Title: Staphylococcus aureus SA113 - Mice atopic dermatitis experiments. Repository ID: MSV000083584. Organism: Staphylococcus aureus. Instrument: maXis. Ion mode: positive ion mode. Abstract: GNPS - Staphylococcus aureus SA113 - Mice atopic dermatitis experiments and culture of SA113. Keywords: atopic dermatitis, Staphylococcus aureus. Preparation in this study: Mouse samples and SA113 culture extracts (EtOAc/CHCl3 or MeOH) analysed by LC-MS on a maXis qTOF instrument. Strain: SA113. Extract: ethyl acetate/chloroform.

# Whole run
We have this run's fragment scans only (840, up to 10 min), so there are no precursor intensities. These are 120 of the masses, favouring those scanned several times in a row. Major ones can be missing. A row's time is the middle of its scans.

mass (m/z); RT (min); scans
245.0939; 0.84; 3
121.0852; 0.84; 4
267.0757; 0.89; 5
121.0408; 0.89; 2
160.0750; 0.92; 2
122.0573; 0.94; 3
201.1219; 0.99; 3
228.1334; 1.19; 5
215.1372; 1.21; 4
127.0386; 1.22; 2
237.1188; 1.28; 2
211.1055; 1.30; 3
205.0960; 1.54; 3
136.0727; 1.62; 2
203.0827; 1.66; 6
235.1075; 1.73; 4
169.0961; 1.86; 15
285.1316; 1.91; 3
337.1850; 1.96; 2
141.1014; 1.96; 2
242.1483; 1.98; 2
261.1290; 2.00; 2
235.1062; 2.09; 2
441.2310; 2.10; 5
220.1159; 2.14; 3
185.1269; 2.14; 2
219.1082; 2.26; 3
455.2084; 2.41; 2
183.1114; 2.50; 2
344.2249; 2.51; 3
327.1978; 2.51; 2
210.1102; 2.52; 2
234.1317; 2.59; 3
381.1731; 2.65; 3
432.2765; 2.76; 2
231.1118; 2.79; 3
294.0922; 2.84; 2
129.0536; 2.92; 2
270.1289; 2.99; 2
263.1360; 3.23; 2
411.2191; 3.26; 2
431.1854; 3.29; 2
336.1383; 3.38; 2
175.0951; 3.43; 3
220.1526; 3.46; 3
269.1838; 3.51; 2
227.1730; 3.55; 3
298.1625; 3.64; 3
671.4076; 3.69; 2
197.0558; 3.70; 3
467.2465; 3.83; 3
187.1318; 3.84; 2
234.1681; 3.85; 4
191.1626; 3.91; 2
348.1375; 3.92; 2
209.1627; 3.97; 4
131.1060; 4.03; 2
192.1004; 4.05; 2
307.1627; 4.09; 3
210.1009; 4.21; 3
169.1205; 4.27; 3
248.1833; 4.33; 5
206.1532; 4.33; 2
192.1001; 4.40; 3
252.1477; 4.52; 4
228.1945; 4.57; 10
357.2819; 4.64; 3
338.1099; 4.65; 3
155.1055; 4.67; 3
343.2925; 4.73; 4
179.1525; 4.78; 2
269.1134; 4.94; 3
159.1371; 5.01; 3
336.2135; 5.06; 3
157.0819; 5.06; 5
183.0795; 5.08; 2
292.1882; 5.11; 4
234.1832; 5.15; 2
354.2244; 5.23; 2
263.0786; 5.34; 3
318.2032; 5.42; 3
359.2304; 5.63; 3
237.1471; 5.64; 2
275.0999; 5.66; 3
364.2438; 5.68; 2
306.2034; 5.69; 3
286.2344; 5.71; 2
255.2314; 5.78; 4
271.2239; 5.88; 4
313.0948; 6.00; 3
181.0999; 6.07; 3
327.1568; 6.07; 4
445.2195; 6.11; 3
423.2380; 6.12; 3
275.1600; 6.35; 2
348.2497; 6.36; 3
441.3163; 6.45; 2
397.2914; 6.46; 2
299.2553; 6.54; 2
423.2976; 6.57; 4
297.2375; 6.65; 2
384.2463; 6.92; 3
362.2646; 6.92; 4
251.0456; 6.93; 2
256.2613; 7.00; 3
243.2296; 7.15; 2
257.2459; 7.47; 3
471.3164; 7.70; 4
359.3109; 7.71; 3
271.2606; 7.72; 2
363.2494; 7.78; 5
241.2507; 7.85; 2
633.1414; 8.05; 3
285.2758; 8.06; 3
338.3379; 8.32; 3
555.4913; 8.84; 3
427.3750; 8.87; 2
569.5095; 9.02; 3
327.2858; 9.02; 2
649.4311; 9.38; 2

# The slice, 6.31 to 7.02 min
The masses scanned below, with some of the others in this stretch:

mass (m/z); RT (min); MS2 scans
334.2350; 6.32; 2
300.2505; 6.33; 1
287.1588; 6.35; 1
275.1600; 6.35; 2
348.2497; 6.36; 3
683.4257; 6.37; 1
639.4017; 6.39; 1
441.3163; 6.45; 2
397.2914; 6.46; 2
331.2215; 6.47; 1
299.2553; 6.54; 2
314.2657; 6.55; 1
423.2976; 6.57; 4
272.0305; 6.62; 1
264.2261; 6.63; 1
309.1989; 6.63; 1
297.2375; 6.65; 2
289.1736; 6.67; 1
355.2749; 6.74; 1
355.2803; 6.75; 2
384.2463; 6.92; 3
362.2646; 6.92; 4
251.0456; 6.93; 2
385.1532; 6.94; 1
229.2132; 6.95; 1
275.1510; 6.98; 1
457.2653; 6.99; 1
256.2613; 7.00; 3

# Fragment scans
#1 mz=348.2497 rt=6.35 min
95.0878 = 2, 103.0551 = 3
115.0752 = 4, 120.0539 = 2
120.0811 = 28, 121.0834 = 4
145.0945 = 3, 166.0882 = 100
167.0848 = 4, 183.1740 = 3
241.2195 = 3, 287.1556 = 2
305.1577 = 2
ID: Ion formula C21H34NO3+; adduct and structure open.
Fragment ions: 166.0882 C9H12NO2+ | 120.0811 C8H10N+ | 115.0752 C6H11O2+

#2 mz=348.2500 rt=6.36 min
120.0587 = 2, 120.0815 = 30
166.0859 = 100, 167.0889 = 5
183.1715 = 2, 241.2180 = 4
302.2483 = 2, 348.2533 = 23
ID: Ion formula C21H34NO3+; adduct and structure open.
Fragment ions: 348.2533 precursor | 166.0859 C9H12NO2+ | 120.0815 C8H10N+

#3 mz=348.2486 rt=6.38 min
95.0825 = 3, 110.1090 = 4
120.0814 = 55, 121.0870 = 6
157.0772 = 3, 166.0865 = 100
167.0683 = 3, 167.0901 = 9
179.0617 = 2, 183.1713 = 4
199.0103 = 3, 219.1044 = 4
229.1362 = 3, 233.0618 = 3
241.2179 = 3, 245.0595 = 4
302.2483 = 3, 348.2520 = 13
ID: Ion formula C21H34NO3+; adduct and structure open. Likely class: Carboxylic acids and derivatives.
Fragment ions: 348.2520 precursor | 166.0865 C9H12NO2+ | 120.0814 C8H10N+

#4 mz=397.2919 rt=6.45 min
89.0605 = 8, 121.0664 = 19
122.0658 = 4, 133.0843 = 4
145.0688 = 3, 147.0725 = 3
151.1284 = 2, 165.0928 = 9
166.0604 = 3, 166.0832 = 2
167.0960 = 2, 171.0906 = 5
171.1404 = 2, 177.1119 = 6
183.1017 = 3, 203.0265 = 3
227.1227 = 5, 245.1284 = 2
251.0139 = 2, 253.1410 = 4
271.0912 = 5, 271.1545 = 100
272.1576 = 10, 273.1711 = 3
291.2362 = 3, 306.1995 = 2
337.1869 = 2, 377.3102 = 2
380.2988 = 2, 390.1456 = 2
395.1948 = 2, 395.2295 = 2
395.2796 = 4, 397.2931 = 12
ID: [M+H]+ of C23H40O5; a weak lead is CCCCCCC(C)(C)c1ccc(OCCOCCOCCOCCO)cc1 or something close to it.
Fragment ions: 397.2931 precursor | 271.1545 C14H23O5+ | 165.0928 C10H13O2+ | 121.0664 C8H9O+
Chance of each structure for C23H40O5 [M+H]+: 0.38 CCCCCCC(C)(C)c1ccc(OCCOCCOCCOCCO)cc1 | 0.05 CCCC(C)(CC(C)C)c1ccc(OCCOCCOCCOCCO)cc1 | 0.04 CCC(C)CCC(CC)c1ccc(OCCOCCOCCOCCO)cc1 | 0.53 something else

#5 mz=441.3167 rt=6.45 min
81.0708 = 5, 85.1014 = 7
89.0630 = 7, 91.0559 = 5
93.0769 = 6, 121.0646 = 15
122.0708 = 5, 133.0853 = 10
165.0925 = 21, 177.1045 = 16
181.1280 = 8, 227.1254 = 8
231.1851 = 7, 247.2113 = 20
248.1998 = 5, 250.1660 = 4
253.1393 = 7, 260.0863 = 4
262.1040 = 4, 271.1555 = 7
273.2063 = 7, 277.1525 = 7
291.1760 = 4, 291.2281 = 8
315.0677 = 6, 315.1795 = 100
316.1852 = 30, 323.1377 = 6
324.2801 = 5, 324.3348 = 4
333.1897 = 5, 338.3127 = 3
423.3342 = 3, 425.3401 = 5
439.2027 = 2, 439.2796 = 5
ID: Small ions: 85.1014 C6H13+, 81.0708 C6H9+. No confident formula. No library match.

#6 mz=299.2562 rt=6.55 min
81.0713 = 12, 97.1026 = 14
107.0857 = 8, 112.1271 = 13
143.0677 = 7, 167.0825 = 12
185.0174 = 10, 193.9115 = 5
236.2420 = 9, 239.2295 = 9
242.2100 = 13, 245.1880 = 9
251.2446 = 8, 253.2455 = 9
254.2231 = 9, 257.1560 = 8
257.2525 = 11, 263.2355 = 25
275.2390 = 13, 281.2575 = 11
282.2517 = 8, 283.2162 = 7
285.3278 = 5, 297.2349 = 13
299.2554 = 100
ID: Best ion formula, uncertain: C18H35O3+.

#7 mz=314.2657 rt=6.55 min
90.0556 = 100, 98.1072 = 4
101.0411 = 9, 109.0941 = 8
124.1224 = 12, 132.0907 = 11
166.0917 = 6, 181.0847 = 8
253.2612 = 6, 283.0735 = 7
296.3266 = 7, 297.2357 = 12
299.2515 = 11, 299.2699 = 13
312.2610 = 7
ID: Best ion formula, uncertain: C18H36NO3+.
Fragment ions: 90.0556 C3H8NO2+

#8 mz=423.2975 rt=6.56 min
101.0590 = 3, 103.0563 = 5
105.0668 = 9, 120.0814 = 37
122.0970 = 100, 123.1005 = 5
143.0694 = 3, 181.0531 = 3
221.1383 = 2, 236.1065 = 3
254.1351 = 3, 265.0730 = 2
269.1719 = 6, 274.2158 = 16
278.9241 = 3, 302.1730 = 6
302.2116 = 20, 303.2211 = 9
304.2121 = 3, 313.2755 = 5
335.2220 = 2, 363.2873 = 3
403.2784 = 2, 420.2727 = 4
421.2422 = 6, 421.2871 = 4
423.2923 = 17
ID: Best ion formula, uncertain: C27H39N2O2+.
Fragment ions: 302.2116 C19H28NO2+ | 274.2158 C18H28NO+ | 122.0970 C8H12N+ | 120.0814 C8H10N+ | 105.0668 C3H9N2O2+

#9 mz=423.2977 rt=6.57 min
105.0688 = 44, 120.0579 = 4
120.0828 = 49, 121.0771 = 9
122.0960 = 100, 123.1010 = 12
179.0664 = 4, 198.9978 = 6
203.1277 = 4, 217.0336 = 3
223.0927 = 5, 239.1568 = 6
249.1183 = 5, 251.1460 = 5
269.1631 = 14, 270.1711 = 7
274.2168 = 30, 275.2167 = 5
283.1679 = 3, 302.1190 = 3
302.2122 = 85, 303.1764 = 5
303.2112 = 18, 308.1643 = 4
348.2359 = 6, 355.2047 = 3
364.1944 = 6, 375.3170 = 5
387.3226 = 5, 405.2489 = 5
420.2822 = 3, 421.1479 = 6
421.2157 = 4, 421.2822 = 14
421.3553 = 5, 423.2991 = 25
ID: C27H39N2O2+; most likely C27H38N2O2 as [M+H]+. No structure assigned.
Fragment ions: 423.2991 precursor | 348.2359 C24H30NO+ loss of C3H9NO | 303.2112 C23H27+ | 302.2122 C19H28NO2+ | 274.2168 C18H28NO+ | 269.1631 C17H21N2O+ | 251.1460 C18H19O+ | 239.1568 C16H19N2+ | 122.0960 C8H12N+ | 121.0771 C7H9N2+ | 105.0688 C8H9+

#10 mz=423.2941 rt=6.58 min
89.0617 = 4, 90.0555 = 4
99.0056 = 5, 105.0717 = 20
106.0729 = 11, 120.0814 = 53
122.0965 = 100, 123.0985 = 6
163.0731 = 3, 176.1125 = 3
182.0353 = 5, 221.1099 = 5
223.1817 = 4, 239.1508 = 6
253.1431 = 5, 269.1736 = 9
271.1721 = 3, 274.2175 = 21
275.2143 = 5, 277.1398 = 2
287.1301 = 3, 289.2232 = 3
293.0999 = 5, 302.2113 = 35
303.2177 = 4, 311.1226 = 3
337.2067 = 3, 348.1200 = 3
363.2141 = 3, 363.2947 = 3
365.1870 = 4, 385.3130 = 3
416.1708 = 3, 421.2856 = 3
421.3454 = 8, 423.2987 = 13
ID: Best ion formula, uncertain: C27H39N2O2+. A better scan would help confirm this.
Fragment ions: 423.2987 precursor | 302.2113 C19H28NO2+ | 275.2143 C17H27N2O+ | 274.2175 C18H28NO+ | 223.1817 C13H23N2O+ | 221.1099 C15H13N2+ | 122.0965 C8H12N+ | 120.0814 C8H10N+ | 105.0717 C8H9+ | 90.0555 C3H8NO2+

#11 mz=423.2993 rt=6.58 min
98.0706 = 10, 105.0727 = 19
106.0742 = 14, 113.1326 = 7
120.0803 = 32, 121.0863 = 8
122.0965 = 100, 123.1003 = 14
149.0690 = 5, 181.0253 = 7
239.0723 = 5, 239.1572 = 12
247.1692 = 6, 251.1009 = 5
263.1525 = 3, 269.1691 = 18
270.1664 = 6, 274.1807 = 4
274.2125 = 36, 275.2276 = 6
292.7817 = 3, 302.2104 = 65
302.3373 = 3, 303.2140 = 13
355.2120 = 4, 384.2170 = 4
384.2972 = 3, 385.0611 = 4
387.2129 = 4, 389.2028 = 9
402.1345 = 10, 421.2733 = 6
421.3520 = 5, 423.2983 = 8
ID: Best ion formula, uncertain: C27H39N2O2+.
Fragment ions: 423.2983 precursor | 302.2104 C19H28NO2+ | 247.1692 C16H23O2+ | 239.1572 C16H19N2+ | 122.0965 C8H12N+ | 120.0803 C8H10N+ | 113.1326 C8H17+

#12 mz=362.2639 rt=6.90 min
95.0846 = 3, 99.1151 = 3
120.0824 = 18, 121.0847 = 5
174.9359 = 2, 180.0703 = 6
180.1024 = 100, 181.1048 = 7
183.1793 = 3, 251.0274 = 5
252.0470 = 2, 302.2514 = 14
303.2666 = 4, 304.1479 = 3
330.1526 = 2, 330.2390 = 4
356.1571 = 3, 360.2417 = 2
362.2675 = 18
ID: [M+H]+ of C22H35NO3; a weak lead is methyl (2S)-2-(dodecanoylamino)-3-phenylpropanoate, CCCCCCCCCCCC(=O)NC(Cc1ccccc1)C(=O)OC or something close to it. Likely class: Carboxylic acids and derivatives.
Fragment ions: 362.2675 precursor | 303.2666 C21H35O+ loss of CHNO2 | 302.2514 C20H32NO+ loss of C2H4O2 | 180.1024 C10H14NO2+ | 120.0824 C8H10N+

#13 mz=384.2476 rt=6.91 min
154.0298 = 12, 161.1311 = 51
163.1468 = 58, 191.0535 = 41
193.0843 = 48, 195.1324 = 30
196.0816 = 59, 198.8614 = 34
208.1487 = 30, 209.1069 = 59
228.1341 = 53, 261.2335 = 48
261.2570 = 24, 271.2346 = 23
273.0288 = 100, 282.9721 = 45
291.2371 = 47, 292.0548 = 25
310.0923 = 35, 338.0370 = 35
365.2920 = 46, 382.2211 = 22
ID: Elutes with scan 12, and the two masses fit one molecule, C22H35NO3, as [M+H]+ there and [M+Na]+ here. The ion is then C22H35NNaO3+.

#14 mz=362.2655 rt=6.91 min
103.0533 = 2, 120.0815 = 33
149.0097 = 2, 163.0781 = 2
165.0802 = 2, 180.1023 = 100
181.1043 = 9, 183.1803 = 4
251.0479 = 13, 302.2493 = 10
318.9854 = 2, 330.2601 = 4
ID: [M+H]+ of C22H35NO3; a weak lead is methyl (2S)-2-(dodecanoylamino)-3-phenylpropanoate, CCCCCCCCCCCC(=O)NC(Cc1ccccc1)C(=O)OC or something close to it.
Fragment ions: 302.2493 C20H32NO+ loss of C2H4O2 | 180.1023 C10H14NO2+ | 120.0815 C8H10N+

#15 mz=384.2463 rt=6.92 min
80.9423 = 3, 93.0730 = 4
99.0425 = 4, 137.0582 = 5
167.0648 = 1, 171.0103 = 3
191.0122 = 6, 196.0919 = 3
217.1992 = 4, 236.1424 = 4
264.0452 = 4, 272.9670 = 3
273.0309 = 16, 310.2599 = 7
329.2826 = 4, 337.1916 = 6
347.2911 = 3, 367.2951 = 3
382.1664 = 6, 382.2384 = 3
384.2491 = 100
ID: Appears at about the same time as scan 12, and together they fit one molecule, C22H35NO3, as [M+H]+ there and [M+Na]+ here. So this ion is probably C22H35NNaO3+.

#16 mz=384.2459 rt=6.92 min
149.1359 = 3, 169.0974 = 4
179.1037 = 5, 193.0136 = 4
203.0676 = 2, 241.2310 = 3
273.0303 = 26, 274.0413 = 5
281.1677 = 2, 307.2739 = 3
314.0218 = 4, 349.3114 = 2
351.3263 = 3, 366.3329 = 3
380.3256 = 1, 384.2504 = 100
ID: Appears at about the same time as scan 12, and together they fit one molecule, C22H35NO3, as [M+H]+ there and [M+Na]+ here. So this ion is probably C22H35NNaO3+.

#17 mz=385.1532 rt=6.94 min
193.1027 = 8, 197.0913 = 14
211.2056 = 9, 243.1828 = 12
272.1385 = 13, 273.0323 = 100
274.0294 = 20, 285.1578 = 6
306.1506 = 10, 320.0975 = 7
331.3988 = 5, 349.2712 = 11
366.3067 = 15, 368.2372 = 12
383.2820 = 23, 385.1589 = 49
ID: Best ion formula, uncertain: C20H27NaO4P+. A better scan would help confirm this.

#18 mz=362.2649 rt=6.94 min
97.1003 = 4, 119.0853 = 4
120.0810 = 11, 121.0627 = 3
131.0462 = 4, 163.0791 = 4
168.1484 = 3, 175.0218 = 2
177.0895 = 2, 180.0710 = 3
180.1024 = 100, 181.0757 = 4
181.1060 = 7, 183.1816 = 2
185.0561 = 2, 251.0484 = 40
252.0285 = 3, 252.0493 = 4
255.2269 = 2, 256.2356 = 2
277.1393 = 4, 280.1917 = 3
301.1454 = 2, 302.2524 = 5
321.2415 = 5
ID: [M+H]+ of C22H35NO3; a weak lead is methyl (2S)-2-(dodecanoylamino)-3-phenylpropanoate, CCCCCCCCCCCC(=O)NC(Cc1ccccc1)C(=O)OC or something close to it.
Fragment ions: 321.2415 C20H33O3+ loss of C2H3N | 180.1024 C10H14NO2+ | 120.0810 C8H10N+ | 97.1003 C7H13+

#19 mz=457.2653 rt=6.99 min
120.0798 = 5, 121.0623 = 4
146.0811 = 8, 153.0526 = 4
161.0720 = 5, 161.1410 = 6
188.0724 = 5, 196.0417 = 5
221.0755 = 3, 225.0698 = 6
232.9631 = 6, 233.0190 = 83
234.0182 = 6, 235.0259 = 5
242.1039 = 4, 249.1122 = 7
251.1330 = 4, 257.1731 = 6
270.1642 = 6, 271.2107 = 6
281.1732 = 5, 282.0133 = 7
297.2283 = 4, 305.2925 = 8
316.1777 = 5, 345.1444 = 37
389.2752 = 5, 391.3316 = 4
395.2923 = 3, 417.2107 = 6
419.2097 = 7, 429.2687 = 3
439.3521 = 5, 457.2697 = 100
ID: Small ions: 161.1410 C6H17N4O+, 146.0811 C6H12NO3+. No confident formula. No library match.

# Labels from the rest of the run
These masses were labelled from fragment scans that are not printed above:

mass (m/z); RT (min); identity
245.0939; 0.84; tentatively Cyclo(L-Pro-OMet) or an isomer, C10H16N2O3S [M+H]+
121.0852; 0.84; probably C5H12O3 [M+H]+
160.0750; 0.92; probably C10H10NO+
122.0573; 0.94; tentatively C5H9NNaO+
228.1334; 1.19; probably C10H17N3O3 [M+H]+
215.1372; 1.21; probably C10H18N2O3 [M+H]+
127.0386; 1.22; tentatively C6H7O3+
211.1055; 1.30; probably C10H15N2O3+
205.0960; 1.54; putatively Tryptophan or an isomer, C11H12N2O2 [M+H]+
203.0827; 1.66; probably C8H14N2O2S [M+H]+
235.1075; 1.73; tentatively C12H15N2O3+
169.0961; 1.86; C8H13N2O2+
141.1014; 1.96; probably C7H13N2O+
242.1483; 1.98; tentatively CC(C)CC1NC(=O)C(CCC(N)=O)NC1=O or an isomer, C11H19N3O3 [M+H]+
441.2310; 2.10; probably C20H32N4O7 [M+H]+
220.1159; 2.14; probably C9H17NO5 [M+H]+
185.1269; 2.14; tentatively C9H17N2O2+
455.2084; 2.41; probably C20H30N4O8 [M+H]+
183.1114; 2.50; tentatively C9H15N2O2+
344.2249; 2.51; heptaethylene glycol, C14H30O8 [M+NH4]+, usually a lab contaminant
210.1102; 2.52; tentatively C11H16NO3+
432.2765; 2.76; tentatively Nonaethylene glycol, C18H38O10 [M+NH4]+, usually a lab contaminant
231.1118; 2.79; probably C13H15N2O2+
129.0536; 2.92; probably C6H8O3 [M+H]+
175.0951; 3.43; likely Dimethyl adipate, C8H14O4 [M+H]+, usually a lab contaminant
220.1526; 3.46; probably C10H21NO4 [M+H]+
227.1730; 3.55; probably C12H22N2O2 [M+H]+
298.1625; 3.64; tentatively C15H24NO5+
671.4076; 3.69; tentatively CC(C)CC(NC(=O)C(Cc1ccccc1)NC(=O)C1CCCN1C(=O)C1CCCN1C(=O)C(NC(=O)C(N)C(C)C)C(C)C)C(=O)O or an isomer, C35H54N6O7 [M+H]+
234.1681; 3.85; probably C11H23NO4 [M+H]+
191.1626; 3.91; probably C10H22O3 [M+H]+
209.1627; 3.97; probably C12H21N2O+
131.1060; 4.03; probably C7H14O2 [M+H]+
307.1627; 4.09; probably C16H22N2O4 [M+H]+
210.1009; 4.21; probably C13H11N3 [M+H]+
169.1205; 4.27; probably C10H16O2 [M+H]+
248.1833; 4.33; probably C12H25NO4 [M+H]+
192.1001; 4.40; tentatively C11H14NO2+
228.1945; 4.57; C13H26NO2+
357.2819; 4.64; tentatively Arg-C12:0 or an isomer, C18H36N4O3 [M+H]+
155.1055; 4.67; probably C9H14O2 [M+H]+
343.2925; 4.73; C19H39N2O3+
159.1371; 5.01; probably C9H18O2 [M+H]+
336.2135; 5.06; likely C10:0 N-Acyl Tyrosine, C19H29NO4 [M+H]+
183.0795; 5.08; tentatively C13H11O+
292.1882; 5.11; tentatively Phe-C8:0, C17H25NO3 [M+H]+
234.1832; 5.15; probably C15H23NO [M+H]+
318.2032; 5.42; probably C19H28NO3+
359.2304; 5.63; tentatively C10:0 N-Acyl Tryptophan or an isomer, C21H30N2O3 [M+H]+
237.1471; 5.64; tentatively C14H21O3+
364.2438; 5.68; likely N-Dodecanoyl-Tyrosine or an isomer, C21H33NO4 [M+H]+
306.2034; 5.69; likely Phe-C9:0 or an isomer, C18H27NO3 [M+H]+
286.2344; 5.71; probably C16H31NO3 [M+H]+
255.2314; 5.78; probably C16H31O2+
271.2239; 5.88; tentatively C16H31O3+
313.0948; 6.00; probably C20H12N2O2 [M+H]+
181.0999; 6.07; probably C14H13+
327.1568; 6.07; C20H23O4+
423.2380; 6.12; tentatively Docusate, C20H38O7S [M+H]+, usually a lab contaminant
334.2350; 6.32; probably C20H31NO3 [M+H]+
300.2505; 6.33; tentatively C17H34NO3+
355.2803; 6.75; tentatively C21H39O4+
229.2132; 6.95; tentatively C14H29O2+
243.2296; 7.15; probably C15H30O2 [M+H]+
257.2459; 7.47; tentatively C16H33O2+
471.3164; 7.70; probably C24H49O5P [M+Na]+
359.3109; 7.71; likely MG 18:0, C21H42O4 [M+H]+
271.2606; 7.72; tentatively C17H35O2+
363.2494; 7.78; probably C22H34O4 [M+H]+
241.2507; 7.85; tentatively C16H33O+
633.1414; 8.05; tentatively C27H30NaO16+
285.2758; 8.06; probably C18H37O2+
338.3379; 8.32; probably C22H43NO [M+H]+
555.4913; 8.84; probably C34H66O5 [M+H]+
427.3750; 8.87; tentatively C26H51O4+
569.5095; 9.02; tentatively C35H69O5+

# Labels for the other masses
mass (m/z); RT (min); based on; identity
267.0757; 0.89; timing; probably [M+Na]+ of the molecule that gives 245.0939 (tentatively Cyclo(L-Pro-OMet) or an isomer)
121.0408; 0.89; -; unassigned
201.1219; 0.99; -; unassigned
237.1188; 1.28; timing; probably [M+Na]+ of the molecule that gives 215.1372 (C10H18N2O3)
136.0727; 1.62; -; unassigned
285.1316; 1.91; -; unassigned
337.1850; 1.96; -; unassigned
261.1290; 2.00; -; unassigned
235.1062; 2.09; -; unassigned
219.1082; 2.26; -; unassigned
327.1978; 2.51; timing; probably [M+H]+ of the molecule that gives 344.2249 (heptaethylene glycol), usually a lab contaminant
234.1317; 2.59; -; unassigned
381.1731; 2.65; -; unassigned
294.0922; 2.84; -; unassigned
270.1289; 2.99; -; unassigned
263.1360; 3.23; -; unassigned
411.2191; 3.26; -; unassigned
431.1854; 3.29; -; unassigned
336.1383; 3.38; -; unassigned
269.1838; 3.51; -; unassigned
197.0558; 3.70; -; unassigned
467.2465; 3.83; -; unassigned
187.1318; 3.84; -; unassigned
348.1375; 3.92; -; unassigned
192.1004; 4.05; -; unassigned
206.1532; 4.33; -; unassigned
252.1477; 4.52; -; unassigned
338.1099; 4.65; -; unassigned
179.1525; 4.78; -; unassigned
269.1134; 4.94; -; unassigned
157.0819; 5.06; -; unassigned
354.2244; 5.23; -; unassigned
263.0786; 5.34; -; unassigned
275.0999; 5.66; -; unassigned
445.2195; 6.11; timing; probably [M+Na]+ of the molecule that gives 423.2380 (tentatively Docusate), usually a lab contaminant
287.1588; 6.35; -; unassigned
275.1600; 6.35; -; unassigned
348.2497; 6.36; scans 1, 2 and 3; C21H34NO3+
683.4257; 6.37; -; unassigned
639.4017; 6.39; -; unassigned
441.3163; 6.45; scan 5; unassigned
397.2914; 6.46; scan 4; tentatively CCCCCCC(C)(C)c1ccc(OCCOCCOCCOCCO)cc1 or an isomer, C23H40O5 [M+H]+, usually a lab contaminant
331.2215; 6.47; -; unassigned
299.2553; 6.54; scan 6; tentatively C18H35O3+
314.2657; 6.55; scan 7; tentatively C18H36NO3+
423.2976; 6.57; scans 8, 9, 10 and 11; probably C27H38N2O2 [M+H]+
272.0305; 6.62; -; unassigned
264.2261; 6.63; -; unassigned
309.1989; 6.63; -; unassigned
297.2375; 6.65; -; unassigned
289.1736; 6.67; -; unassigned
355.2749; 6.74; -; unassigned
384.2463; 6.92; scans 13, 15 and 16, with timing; probably [M+Na]+ of the molecule that gives 362.2646 (C22H35NO3)
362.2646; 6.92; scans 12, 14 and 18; tentatively methyl (2S)-2-(dodecanoylamino)-3-phenylpropanoate or an isomer, C22H35NO3 [M+H]+
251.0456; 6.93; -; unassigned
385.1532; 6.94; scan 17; tentatively C20H27NaO4P+
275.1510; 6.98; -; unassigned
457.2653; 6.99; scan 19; unassigned
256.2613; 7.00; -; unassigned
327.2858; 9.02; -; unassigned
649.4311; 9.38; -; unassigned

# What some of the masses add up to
- At 0.84 min, 2 masses probably come from one molecule, tentatively Cyclo(L-Pro-OMet) or an isomer (C10H16N2O3S): 245.0939 [M+H]+ and 267.0757 [M+Na]+.
- At 1.21 min, 2 masses probably come from one molecule, C10H18N2O3: 215.1372 [M+H]+ and 237.1188 [M+Na]+.
- At 2.51 min, 2 masses probably come from one molecule, heptaethylene glycol (C14H30O8), usually a lab contaminant: 344.2249 [M+NH4]+ and 327.1978 [M+H]+.
- At 6.12 min, 2 masses probably come from one molecule, tentatively Docusate (C20H38O7S), usually a lab contaminant: 423.2380 [M+H]+ and 445.2195 [M+Na]+.
- At 6.92 min, 2 masses probably come from one molecule, tentatively methyl (2S)-2-(dodecanoylamino)-3-phenylpropanoate or an isomer (C22H35NO3): 362.2646 [M+H]+ and 384.2463 [M+Na]+.